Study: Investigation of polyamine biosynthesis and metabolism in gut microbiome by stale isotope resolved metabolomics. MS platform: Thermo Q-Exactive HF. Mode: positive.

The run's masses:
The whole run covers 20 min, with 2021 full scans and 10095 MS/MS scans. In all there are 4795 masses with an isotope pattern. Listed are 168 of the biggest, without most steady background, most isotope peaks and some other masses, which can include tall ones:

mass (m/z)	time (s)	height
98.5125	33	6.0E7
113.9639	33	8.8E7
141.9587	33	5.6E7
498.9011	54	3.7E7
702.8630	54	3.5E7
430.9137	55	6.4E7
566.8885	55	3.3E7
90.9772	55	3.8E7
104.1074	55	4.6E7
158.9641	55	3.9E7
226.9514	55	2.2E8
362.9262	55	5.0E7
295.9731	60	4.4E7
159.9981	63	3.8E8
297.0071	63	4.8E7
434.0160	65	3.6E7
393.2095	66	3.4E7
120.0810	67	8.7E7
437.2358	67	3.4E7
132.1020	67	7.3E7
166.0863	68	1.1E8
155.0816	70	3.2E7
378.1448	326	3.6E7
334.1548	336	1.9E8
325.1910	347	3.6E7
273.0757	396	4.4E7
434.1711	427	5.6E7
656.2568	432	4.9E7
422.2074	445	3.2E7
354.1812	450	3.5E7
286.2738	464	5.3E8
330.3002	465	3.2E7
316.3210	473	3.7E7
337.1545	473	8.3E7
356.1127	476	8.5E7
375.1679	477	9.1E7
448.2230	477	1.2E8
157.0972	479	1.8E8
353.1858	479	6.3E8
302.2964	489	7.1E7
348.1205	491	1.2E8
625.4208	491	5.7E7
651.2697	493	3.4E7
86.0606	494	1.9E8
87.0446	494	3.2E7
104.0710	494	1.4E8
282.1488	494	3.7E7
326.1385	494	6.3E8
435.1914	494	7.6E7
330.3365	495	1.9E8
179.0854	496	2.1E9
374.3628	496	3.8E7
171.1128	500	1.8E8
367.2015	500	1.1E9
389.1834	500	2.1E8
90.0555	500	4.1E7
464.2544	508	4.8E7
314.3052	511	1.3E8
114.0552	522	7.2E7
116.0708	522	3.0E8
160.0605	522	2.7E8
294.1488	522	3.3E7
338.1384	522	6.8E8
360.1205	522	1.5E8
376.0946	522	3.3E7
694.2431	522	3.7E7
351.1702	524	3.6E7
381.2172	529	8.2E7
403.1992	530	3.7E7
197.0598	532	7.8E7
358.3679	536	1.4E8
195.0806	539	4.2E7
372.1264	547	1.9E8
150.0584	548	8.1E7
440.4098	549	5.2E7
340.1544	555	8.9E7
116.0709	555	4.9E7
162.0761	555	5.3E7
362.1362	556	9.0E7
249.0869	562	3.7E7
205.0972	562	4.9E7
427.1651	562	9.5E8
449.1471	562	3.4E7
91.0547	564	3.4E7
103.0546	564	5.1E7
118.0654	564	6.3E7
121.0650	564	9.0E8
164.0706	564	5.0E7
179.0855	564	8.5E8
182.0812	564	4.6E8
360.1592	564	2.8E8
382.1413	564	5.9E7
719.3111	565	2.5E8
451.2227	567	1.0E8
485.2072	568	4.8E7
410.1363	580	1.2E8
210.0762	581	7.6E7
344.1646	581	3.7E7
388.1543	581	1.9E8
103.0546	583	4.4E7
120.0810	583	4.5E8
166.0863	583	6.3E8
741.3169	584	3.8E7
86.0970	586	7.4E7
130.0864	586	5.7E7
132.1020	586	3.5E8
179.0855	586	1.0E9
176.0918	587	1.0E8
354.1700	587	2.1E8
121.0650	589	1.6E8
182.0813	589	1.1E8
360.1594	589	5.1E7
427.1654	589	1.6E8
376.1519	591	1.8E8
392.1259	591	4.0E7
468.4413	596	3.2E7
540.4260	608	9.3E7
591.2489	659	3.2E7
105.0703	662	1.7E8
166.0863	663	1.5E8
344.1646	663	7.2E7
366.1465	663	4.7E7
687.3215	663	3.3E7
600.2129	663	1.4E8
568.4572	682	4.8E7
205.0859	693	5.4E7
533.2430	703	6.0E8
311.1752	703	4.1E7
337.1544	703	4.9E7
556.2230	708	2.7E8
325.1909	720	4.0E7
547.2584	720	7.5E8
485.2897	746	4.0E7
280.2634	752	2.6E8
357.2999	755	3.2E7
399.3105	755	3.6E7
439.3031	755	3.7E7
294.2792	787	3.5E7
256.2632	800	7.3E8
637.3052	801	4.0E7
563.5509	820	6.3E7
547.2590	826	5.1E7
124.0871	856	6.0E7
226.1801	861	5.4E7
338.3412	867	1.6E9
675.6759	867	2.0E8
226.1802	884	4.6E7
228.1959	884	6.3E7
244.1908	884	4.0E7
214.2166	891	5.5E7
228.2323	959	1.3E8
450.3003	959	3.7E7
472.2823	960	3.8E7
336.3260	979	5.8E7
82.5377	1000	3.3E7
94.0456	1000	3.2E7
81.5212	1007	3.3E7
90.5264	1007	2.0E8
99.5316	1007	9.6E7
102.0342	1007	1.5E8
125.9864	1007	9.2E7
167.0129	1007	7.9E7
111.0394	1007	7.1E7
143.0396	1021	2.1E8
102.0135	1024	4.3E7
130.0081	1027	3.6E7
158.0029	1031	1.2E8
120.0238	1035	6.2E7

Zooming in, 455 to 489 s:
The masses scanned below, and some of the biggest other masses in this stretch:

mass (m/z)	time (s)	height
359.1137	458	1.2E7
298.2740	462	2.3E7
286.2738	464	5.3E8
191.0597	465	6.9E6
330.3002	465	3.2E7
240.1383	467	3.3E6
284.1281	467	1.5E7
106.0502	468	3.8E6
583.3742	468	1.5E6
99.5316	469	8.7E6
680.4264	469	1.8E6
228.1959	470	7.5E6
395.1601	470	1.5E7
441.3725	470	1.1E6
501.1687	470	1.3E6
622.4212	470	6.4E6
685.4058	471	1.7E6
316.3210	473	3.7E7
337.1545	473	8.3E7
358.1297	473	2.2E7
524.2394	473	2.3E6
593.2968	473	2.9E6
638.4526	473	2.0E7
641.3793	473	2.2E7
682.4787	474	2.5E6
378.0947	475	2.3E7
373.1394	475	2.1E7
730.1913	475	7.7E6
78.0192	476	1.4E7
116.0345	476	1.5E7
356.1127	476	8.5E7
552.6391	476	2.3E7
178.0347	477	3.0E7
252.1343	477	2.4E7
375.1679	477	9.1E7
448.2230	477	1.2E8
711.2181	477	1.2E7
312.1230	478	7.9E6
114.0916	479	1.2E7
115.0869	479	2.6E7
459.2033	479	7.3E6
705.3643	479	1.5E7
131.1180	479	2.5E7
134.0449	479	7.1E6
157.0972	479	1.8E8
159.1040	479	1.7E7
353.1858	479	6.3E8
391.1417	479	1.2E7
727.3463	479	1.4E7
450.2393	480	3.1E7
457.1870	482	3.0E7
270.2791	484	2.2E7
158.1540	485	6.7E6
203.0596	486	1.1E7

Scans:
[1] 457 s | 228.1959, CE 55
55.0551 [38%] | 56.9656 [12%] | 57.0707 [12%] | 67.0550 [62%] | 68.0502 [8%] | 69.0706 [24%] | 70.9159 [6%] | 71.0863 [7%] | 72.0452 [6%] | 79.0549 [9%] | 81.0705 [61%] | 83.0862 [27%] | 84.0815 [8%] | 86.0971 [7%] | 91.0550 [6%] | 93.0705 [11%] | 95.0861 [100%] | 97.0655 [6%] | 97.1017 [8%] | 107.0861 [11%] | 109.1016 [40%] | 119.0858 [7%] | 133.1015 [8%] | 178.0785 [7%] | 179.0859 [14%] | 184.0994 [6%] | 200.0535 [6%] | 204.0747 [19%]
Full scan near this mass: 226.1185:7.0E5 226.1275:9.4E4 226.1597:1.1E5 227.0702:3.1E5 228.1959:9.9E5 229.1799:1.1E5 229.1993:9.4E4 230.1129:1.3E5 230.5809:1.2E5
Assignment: Ion formula C13H26NO2+; adduct and structure open. (p = 1.00)

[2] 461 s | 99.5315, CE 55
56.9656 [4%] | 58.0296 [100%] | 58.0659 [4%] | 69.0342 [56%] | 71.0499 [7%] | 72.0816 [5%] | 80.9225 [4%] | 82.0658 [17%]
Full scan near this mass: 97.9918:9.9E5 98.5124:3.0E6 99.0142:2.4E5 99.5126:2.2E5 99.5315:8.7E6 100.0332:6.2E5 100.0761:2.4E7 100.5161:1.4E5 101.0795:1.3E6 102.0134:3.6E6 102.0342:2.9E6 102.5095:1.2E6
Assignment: Not annotated. The spectrum may be mixed.

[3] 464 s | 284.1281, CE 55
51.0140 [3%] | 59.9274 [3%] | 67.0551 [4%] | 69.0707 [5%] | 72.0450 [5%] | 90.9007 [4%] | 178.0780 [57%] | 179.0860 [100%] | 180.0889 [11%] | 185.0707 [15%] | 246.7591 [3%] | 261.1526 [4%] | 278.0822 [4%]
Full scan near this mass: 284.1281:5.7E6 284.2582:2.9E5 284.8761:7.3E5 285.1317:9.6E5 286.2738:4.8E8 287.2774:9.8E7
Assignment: Ion formula C17H18NO3+; adduct and structure open. (p = 0.99)

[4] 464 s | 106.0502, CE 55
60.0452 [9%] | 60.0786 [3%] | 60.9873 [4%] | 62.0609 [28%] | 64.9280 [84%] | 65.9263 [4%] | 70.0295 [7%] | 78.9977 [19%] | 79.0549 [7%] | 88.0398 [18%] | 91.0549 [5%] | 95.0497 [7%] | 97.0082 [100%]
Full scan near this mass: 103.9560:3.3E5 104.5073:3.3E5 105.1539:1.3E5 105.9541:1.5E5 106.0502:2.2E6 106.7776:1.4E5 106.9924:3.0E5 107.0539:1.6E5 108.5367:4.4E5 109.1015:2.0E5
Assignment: Neutral losses: H2O to 88.0398, CO2 to 62.0609. Ion formula C3H8NO3+; adduct and structure open. Some main peaks are unassigned, so the spectrum may be mixed.

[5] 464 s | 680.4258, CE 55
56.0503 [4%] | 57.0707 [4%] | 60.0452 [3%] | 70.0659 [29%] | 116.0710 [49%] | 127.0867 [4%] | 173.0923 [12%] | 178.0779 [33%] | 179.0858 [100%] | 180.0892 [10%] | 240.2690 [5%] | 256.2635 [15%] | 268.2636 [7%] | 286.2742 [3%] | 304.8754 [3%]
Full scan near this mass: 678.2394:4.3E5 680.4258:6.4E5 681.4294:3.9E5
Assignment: Small ions: 116.0710 C5H10NO2+, 70.0659 C4H8N+. Commonly read as 70.0659 (proline immonium), though other structures fit.

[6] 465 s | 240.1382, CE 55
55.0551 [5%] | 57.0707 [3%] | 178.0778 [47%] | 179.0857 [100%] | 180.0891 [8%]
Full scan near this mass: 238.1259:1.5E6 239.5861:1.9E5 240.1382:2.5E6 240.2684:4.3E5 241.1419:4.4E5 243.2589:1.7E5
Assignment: Tentative composition C16H18NO+. (p = 0.78).
Ranked candidates for C16H14O [M+NH4]+: 9-(ethenoxymethyl)-9H-fluorene, C=COCC1c2ccccc2-c2ccccc21 0.38; not listed 0.62

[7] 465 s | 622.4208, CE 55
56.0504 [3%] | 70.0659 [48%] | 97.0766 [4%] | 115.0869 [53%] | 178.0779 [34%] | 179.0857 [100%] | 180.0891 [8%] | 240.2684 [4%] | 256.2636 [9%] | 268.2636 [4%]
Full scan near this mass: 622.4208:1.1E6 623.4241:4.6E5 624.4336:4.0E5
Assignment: Small ions: 115.0869 C5H11N2O+, 70.0659 C4H8N+. Commonly read as 70.0659 (proline immonium), though other structures fit.

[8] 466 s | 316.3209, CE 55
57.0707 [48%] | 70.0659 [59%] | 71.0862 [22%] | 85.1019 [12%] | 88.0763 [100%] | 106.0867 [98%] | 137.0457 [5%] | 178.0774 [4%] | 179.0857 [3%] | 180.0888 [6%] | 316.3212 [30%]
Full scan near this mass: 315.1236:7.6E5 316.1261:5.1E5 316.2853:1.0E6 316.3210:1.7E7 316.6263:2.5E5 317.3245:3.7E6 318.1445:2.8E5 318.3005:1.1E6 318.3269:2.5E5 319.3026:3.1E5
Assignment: Ion formula C19H42NO2+; adduct and structure open. (p = 1.00)

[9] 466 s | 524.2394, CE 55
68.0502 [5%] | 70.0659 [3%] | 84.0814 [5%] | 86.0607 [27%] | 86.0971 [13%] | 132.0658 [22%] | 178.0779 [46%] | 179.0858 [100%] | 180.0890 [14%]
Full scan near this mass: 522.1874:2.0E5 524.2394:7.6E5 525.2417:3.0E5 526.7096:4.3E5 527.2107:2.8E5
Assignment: Tentative composition C28H34N3O7+. (p = 0.78) Class: Carboxylic acids and derivatives.

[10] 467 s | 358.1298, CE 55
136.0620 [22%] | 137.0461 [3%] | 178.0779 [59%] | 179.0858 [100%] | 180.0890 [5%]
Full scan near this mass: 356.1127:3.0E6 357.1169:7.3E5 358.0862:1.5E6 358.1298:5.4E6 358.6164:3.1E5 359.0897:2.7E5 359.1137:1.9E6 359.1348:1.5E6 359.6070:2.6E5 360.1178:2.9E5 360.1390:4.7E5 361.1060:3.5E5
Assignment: [M+H]+ of C20H15N5O2; best candidate, uncertain: 9H-fluoren-9-ylmethyl N-(7H-purin-6-yl)carbamate, O=C(Nc1ncnc2nc[nH]c12)OCC1c2ccccc2-c2ccccc21. (p = 0.52).
Ranked candidates for C20H15N5O2 [M+H]+: 9H-fluoren-9-ylmethyl N-(7H-purin-6-yl)carbamate, O=C(Nc1ncnc2nc[nH]c12)OCC1c2ccccc2-c2ccccc21 0.52; not listed 0.48

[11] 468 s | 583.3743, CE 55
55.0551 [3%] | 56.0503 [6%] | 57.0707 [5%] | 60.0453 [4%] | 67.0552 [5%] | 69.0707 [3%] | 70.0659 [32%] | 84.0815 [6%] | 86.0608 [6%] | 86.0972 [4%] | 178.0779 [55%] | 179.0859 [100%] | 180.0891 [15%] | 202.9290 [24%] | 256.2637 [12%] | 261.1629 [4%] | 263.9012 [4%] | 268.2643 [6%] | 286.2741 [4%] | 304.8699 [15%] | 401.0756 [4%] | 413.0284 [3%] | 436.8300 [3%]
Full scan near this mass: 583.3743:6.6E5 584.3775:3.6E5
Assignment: Small ions: 86.0608 C4H8NO+, 84.0815 C5H10N+, 70.0659 C4H8N+. Commonly read as 70.0659 (proline immonium), though other structures fit.

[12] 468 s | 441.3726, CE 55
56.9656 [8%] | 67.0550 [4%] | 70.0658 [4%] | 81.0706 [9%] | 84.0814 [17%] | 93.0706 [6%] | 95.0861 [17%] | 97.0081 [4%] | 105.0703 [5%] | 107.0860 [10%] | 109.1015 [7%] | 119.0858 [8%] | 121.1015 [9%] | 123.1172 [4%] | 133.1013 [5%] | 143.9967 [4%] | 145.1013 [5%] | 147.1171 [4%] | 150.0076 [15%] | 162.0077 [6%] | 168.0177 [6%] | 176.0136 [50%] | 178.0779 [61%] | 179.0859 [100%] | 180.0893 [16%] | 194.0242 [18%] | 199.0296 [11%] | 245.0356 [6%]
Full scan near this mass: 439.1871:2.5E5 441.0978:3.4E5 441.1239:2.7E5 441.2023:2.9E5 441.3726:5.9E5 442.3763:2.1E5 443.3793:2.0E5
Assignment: Small ions: 121.1015 C9H13+, 107.0860 C8H11+, 95.0861 C7H11+, 84.0814 C5H10N+, 81.0706 C6H9+. Commonly read as 84.0814 (lysine or pipecolate immonium), though other structures fit. The spectrum may be mixed.

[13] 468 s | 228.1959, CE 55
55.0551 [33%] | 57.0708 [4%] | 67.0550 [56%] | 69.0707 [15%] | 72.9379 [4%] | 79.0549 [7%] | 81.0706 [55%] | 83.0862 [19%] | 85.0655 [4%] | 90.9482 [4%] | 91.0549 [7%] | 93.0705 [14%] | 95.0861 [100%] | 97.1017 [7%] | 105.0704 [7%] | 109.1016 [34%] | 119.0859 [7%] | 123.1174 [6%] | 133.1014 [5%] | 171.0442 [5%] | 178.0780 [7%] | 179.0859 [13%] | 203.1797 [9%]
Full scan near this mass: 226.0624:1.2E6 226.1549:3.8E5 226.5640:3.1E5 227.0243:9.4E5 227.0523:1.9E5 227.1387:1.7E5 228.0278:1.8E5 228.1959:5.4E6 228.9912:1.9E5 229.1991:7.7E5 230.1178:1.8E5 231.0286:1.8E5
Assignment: Ion formula C13H26NO2+; adduct and structure open. (p = 1.00)

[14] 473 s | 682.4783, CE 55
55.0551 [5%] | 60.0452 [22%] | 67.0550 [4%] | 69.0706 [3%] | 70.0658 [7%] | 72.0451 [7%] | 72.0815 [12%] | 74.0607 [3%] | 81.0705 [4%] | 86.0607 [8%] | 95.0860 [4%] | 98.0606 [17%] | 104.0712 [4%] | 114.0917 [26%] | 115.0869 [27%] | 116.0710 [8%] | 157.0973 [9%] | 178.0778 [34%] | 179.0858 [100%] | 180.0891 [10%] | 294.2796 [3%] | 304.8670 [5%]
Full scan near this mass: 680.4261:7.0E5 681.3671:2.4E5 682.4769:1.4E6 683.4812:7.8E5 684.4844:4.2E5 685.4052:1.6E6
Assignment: Small ions: 115.0869 C5H11N2O+, 114.0917 C6H12NO+, 98.0606 C5H8NO+, 86.0607 C4H8NO+, 72.0815 C4H10N+.

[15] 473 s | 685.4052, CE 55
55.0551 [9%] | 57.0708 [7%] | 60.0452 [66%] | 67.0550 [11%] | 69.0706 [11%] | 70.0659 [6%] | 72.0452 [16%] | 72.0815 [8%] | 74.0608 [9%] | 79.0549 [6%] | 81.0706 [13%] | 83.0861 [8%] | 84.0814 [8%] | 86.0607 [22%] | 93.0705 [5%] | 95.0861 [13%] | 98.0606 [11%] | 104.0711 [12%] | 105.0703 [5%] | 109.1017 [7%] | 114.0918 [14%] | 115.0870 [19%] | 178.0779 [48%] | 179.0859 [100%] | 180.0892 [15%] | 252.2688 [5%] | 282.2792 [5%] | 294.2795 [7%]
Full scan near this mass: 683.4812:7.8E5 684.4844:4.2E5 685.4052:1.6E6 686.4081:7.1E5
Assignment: Small ions: 115.0870 C5H11N2O+, 114.0918 C6H12NO+, 86.0607 C4H8NO+, 81.0706 C6H9+, 72.0452 C3H6NO+.

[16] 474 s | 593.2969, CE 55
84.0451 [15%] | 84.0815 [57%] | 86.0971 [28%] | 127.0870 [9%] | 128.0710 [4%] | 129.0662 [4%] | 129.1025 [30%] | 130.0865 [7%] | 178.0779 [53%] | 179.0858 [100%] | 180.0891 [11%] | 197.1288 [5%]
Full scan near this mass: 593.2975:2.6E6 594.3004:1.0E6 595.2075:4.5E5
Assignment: Small ions: 129.1025 C6H13N2O+, 127.0870 C6H11N2O+, 86.0971 C5H12N+, 84.0815 C5H10N+, 84.0451 C4H6NO+. Commonly read as 86.0971 (leucine or isoleucine immonium), 84.0815 (lysine or pipecolate immonium), though other structures fit.

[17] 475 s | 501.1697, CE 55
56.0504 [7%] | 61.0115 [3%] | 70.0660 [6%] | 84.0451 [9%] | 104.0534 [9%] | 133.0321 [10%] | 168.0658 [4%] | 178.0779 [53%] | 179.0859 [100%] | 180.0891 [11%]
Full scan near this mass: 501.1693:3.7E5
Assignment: Ion formula C25H29N2O7S+; adduct and structure open. (p = 0.98) Class: Carboxylic acids and derivatives.

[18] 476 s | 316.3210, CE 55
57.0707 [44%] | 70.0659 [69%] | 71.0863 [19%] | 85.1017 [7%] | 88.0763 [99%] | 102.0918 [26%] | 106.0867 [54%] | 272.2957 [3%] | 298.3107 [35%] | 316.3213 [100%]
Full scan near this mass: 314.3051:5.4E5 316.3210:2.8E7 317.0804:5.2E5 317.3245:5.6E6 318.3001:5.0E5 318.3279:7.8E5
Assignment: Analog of Lauryldiethanolamine (CCCCCCCCCCCCN(CCO)CCO); mass difference +42.0470, +C3H6. That gives C19H41NO2 ([M+H]+). Suggests C3H6 more (longer chain).

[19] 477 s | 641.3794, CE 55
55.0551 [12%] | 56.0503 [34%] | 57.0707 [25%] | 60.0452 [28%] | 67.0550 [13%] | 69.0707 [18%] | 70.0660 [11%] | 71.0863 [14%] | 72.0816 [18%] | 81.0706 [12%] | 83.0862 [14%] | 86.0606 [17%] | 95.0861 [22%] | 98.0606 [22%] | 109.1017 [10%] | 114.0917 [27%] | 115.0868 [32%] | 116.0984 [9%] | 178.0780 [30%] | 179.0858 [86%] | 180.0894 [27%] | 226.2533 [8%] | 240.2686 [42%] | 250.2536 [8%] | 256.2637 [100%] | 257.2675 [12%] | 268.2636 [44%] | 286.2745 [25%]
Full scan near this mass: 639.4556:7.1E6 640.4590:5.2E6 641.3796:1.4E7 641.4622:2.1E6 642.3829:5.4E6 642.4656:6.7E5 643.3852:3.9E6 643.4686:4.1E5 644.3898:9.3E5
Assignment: Small ions: 115.0868 C5H11N2O+, 114.0917 C6H12NO+, 98.0606 C5H8NO+, 95.0861 C7H11+, 72.0816 C4H10N+.

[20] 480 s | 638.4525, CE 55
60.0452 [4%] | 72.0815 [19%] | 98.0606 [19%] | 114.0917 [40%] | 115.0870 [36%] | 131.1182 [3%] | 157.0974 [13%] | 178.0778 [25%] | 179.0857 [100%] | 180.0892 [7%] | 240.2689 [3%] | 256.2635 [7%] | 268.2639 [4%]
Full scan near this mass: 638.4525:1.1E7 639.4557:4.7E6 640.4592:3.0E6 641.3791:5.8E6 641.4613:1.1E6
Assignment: Small ions: 115.0870 C5H11N2O+, 114.0917 C6H12NO+, 98.0606 C5H8NO+, 72.0815 C4H10N+.

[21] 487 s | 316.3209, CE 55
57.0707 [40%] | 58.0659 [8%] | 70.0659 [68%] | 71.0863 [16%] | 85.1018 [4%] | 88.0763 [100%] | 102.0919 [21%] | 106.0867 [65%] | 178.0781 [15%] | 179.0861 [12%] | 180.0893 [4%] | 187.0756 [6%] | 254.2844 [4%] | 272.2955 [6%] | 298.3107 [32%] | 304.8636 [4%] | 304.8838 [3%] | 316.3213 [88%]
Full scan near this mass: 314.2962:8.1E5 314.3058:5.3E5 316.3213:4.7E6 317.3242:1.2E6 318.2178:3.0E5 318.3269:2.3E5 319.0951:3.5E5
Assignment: Ion formula C19H42NO2+; adduct and structure open. (p = 1.00)

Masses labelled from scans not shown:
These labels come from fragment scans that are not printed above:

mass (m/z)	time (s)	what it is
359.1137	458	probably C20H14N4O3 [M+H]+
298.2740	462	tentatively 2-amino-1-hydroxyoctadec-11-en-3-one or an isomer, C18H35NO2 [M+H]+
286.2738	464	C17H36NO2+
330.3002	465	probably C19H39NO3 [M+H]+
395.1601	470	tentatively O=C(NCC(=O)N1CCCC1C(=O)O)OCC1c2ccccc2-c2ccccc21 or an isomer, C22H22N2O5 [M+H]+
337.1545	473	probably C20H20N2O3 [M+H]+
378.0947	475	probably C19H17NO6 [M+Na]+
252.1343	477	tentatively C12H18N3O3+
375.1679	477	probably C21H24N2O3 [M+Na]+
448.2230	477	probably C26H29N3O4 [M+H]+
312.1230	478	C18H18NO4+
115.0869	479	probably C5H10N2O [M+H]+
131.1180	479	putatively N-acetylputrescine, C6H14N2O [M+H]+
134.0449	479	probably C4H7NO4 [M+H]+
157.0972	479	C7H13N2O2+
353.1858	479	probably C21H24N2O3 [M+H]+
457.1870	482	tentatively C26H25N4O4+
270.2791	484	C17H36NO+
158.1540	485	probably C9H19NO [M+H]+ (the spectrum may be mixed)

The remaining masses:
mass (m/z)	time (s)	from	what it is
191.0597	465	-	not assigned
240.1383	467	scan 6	tentatively C16H18NO+
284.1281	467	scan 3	C17H18NO3+
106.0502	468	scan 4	probably C3H8NO3+ (the spectrum may be mixed)
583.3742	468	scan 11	not assigned
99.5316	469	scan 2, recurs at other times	not assigned (perhaps background, or a peak's tail)
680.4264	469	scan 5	not assigned
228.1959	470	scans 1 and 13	C13H26NO2+
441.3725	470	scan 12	not assigned
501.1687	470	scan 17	C25H29N2O7S+
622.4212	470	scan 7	not assigned
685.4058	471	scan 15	not assigned
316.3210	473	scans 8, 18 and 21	probably C19H41NO2 [M+H]+
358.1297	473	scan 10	tentatively 9H-fluoren-9-ylmethyl N-(7H-purin-6-yl)carbamate, C20H15N5O2 [M+H]+
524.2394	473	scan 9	tentatively C28H34N3O7+
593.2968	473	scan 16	not assigned
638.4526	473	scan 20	not assigned
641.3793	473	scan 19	not assigned
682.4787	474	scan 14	not assigned
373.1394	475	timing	probably [M+NH4]+ of the molecule that gives 378.0947 (C19H17NO6)
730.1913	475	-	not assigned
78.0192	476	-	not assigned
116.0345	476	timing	probably [M+H-H2O]+ of the molecule that gives 134.0449 (C4H7NO4)
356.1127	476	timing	probably [M+H]+ of the molecule that gives 378.0947 (C19H17NO6)
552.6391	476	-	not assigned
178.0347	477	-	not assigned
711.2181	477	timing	probably [2M+H]+ of the molecule that gives 378.0947 (C19H17NO6)
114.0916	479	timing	probably [M+H-NH3]+ of the molecule that gives 131.1180 (putatively N-acetylputrescine)
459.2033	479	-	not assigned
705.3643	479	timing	probably [2M+H]+ of the molecule that gives 353.1858 (C21H24N2O3)
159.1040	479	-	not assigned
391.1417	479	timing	probably [M+K]+ of the molecule that gives 353.1858 (C21H24N2O3)
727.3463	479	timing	probably [2M+Na]+ of the molecule that gives 353.1858 (C21H24N2O3)
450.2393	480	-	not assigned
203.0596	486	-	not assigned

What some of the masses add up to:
- At 475 s, 4 masses probably come from one molecule, C19H17NO6: 378.0947 [M+Na]+, 356.1127 [M+H]+, 373.1394 [M+NH4]+ and 711.2181 [2M+H]+.
- At 479 s, 2 masses probably come from one molecule, putatively N-acetylputrescine (C6H14N2O): 131.1180 [M+H]+ and 114.0916 [M+H-NH3]+.
- At 479 s, 4 masses probably come from one molecule, C21H24N2O3: 353.1858 [M+H]+, 391.1417 [M+K]+, 705.3643 [2M+H]+ and 727.3463 [2M+Na]+.
- At 479 s, 2 masses probably come from one molecule, C4H7NO4: 134.0449 [M+H]+ and 116.0345 [M+H-H2O]+.